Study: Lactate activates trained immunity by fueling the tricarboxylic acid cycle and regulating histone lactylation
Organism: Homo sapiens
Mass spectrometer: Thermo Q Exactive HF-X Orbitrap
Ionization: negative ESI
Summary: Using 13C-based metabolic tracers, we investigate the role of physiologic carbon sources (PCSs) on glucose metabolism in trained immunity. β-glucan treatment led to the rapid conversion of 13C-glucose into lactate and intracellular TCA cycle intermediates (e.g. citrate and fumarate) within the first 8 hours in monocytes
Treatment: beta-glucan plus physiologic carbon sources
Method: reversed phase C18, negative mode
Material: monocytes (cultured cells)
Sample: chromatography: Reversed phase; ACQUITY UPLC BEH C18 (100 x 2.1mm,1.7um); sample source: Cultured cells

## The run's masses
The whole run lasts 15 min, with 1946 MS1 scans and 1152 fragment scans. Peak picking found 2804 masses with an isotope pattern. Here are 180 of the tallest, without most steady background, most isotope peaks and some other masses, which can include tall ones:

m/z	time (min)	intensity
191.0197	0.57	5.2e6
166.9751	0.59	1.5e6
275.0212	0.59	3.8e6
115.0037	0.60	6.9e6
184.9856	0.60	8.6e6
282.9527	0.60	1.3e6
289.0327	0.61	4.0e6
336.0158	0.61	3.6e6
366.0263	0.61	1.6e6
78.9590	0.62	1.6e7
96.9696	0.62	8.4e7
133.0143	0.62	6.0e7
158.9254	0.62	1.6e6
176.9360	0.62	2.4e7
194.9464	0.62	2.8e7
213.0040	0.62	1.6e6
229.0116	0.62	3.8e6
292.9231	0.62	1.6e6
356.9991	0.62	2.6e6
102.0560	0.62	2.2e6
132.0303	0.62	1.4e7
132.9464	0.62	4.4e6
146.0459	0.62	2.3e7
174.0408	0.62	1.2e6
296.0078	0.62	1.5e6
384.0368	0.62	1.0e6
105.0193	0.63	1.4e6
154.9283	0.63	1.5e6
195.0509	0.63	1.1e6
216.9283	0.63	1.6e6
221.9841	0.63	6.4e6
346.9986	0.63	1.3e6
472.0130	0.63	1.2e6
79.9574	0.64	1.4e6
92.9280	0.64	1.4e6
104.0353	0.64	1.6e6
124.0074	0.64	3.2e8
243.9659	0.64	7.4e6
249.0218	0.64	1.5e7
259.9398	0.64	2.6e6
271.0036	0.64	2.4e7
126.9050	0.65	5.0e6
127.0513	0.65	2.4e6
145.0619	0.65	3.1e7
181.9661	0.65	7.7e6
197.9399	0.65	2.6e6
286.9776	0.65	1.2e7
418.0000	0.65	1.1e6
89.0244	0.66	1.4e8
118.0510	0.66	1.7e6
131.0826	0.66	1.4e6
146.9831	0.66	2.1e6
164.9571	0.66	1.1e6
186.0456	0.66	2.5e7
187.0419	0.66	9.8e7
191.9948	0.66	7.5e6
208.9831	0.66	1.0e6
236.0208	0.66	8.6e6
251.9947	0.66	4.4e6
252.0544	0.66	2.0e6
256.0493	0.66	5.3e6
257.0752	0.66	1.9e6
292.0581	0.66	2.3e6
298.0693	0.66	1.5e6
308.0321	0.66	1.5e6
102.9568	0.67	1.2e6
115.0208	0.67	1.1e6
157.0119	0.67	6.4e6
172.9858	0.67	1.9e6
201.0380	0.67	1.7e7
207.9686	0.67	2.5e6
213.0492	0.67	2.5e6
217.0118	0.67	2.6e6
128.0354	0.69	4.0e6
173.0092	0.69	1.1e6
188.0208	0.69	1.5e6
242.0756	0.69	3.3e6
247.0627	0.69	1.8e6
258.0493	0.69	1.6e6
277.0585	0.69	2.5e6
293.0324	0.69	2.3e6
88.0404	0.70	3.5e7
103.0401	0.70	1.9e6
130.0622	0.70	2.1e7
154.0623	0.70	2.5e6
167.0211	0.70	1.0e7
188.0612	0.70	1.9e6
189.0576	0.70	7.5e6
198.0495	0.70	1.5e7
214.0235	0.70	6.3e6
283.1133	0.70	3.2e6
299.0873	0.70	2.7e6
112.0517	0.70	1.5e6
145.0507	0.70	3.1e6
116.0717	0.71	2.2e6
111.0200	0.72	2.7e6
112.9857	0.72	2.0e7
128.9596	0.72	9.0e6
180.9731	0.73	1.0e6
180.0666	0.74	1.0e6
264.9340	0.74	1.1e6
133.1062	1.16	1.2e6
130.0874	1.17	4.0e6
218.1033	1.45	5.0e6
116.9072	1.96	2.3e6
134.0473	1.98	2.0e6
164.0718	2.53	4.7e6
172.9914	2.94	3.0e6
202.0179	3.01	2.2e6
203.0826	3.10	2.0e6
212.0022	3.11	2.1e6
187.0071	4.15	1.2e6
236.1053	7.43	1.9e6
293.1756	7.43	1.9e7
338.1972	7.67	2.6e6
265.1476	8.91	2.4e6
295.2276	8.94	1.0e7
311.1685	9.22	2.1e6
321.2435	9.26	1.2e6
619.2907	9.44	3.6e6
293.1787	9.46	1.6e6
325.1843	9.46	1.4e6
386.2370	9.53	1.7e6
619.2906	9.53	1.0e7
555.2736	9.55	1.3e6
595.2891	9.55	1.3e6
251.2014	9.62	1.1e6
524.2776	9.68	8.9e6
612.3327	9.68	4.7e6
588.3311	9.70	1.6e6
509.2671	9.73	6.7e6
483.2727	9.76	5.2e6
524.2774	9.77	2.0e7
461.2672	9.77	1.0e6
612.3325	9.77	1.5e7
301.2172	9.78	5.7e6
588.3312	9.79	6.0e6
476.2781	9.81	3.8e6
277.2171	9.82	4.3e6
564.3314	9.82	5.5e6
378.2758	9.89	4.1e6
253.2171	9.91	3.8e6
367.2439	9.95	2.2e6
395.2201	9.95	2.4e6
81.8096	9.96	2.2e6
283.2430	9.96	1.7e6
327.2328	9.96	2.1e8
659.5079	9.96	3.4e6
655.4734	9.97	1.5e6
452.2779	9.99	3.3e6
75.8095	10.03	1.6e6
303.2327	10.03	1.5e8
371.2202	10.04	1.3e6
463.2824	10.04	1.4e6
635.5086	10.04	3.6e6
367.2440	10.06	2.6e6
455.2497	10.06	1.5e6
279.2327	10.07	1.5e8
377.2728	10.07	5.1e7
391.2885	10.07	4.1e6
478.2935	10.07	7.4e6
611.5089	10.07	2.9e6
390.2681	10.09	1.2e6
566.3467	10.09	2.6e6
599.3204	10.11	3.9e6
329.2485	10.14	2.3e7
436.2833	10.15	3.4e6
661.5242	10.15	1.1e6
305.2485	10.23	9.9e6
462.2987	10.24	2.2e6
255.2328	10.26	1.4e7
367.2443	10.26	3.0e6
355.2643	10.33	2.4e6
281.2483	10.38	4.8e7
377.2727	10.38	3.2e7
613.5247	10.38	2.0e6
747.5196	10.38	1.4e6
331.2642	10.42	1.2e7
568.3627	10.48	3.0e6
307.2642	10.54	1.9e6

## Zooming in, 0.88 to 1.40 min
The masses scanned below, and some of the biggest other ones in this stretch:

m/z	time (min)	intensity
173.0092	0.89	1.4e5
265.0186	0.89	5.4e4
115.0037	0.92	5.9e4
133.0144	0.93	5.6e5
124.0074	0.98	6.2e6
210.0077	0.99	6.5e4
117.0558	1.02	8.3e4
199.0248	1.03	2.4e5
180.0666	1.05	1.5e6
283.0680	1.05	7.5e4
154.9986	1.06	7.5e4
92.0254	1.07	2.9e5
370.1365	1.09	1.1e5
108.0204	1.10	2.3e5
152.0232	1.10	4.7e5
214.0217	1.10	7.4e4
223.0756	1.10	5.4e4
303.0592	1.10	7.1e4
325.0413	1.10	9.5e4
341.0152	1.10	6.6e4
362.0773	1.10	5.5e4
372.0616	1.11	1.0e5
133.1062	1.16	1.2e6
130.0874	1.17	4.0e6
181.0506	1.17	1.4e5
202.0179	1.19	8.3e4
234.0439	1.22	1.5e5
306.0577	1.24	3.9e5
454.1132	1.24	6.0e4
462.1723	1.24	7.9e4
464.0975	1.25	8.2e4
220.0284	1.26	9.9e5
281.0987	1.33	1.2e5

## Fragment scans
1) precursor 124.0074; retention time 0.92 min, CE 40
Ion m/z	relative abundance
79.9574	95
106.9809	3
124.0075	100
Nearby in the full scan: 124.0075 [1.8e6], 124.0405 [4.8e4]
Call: Tentatively Taurine, NCCS(=O)(=O)O (C2H7NO3S, [M-H]-). Likely class: Organic sulfonic acids and derivatives.
Candidates for C2H7NO3S [M-H]-, with the chance of each:
62% Taurine, NCCS(=O)(=O)O
38% something else

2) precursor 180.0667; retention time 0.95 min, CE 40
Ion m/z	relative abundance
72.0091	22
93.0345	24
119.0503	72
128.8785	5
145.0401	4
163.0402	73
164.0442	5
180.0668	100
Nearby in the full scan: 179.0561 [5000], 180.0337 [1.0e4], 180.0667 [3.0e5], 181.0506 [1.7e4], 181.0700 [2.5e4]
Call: [M-H]- of C9H11NO3, probably Tyrosine, NC(Cc1ccc(O)cc1)C(=O)O. Likely class: Carboxylic acids and derivatives.
Candidates for C9H11NO3 [M-H]-, with the chance of each:
89% Tyrosine, NC(Cc1ccc(O)cc1)C(=O)O
3% 2-amino-3-(6-oxocyclohexa-2,4-dien-1-yl)propanoic acid, NC(CC1C=CC=CC1=O)C(=O)O
8% something else
Fragment ions:
72.0091 C2H2NO2-
93.0345 C6H5O- (*c1ccc(O)cc1)
119.0503 C8H7O- (loss of CH3NO2)
163.0402 C9H7O3- (loss of NH3)
180.0668 precursor

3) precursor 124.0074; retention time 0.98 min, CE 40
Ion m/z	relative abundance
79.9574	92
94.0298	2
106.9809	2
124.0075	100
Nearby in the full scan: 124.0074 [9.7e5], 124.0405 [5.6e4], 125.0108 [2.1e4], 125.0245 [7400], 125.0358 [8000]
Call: [M-H]- of Taurine (C2H7NO3S); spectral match. NCCS(=O)(=O)O Isomers are not excluded. (Organic sulfonic acids and derivatives).
Fragment ions:
106.9809 C2H3O3S- (loss of NH3)
124.0075 precursor

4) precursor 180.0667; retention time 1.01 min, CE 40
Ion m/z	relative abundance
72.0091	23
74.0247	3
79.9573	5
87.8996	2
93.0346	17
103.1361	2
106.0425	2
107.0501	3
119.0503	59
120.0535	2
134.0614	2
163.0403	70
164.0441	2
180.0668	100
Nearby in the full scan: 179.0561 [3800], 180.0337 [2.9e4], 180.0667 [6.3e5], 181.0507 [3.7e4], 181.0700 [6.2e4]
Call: Level 2: Tyrosine | C9H11NO3 | [M-H]- | NC(Cc1ccc(O)cc1)C(=O)O. Belongs to Organic acids and derivatives > Carboxylic acids and derivatives.
Fragment ions:
72.0091 C2H2NO2-
74.0247 C2H4NO2- glycinate
93.0346 C6H5O- (*c1ccc(O)cc1)
107.0501 C7H7O- (*Cc1ccc(O)cc1)
119.0503 C8H7O- (loss of CH3NO2)
134.0614 C8H8NO- (loss of CH2O2)
163.0403 C9H7O3- (loss of NH3)
180.0668 precursor

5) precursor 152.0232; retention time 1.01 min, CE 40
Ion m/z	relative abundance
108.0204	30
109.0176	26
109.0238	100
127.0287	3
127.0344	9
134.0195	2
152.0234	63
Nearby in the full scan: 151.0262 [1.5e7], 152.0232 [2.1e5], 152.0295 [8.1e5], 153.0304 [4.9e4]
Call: No confident formula. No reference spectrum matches. The spectrum may be mixed.

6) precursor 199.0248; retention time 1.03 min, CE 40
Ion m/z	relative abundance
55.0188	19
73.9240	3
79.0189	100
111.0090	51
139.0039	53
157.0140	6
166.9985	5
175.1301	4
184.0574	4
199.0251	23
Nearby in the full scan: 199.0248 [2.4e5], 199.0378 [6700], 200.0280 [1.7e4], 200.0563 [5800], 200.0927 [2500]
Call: Composition C8H7O6-; not identified further.
Fragment ions:
55.0188 C3H3O-
79.0189 C5H3O-
111.0090 C5H3O3- (loss of C3H4O3)
157.0140 C6H5O5- (loss of C2H2O)
199.0251 precursor

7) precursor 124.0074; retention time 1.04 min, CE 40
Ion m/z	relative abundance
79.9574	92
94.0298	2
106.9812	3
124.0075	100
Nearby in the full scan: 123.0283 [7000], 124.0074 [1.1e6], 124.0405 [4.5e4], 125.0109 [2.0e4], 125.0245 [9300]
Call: Tentatively Taurine, NCCS(=O)(=O)O (C2H7NO3S, [M-H]-). Likely class: Organic sulfonic acids and derivatives.
Candidates for C2H7NO3S [M-H]-, with the chance of each:
62% Taurine, NCCS(=O)(=O)O
38% something else

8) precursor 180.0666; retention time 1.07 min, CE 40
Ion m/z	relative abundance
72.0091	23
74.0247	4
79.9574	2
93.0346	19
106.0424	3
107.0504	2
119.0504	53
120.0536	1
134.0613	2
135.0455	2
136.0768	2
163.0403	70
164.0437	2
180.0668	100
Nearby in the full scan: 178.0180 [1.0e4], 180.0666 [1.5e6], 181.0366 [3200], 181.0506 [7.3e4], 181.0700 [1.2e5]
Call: Putatively Tyrosine (C9H11NO3, [M-H]-): NC(Cc1ccc(O)cc1)C(=O)O.
Fragment ions:
72.0091 C2H2NO2-
74.0247 C2H4NO2- glycinate
93.0346 C6H5O- (*c1ccc(O)cc1)
107.0504 C7H7O- (*Cc1ccc(O)cc1)
119.0504 C8H7O- (loss of CH3NO2)
134.0613 C8H8NO- (loss of CH2O2)
136.0768 C8H10NO- (loss of CO2)
163.0403 C9H7O3- (loss of NH3)
180.0668 precursor

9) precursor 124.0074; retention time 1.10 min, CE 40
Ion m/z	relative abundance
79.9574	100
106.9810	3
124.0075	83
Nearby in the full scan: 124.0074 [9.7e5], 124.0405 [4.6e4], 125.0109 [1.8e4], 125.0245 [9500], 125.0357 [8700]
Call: [M-H]- of C2H7NO3S: Taurine, NCCS(=O)(=O)O, or an isomer much like it. Likely class: Organic sulfonic acids and derivatives.
Candidates for C2H7NO3S [M-H]-, with the chance of each:
48% Taurine, NCCS(=O)(=O)O
52% something else

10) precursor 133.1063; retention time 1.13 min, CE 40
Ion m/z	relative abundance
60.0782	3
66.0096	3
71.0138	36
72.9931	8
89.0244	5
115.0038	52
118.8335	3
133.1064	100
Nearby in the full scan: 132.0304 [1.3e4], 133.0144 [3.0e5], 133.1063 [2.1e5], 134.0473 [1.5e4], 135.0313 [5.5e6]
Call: No confident formula. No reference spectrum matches. The spectrum may be mixed.

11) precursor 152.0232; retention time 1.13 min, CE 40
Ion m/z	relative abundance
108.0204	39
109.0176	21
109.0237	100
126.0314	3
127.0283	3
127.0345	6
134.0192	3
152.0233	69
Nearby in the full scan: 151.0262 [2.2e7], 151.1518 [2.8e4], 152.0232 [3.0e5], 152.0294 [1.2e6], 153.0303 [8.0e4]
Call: No confident formula. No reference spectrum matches. The spectrum may be mixed.

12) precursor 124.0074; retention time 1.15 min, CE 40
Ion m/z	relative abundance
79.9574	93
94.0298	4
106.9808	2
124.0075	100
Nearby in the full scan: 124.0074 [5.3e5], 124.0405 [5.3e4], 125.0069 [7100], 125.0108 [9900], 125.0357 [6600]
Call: Tentatively Taurine, NCCS(=O)(=O)O (C2H7NO3S, [M-H]-). Likely class: Organic sulfonic acids and derivatives.
Candidates for C2H7NO3S [M-H]-, with the chance of each:
62% Taurine, NCCS(=O)(=O)O
38% something else

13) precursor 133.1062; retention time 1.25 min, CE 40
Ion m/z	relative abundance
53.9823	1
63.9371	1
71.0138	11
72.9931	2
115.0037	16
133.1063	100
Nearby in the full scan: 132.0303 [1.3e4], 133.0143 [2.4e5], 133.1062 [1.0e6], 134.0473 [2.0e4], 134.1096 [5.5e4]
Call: No confident formula. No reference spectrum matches.

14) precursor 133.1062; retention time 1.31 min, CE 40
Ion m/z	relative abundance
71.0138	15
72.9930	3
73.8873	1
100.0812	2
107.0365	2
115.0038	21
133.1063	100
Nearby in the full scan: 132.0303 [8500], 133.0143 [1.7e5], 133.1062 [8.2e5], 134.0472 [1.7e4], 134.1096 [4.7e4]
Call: No confident formula. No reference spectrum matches.

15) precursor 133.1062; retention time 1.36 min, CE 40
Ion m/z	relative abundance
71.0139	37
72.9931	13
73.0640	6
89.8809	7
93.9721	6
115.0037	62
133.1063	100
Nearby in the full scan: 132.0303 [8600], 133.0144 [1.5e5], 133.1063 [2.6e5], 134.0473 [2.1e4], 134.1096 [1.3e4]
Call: No confident formula. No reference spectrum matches.

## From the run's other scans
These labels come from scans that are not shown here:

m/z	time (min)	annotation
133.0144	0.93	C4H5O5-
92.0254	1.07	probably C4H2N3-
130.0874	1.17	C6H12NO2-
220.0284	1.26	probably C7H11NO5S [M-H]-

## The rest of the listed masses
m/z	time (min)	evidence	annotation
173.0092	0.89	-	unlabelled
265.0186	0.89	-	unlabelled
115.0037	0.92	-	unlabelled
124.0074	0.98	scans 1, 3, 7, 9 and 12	putatively Taurine, C2H7NO3S [M-H]-
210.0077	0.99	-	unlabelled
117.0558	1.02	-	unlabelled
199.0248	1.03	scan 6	C8H7O6-
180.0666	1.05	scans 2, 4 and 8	likely Tyrosine, C9H11NO3 [M-H]-
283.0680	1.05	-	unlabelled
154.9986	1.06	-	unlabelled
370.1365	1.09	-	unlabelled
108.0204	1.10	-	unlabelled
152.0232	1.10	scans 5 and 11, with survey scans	probably an isotope peak of 151.0262
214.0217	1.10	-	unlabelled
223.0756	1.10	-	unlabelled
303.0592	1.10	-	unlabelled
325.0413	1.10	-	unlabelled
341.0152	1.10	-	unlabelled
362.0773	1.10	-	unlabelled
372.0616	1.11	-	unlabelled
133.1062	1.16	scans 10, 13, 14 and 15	unlabelled
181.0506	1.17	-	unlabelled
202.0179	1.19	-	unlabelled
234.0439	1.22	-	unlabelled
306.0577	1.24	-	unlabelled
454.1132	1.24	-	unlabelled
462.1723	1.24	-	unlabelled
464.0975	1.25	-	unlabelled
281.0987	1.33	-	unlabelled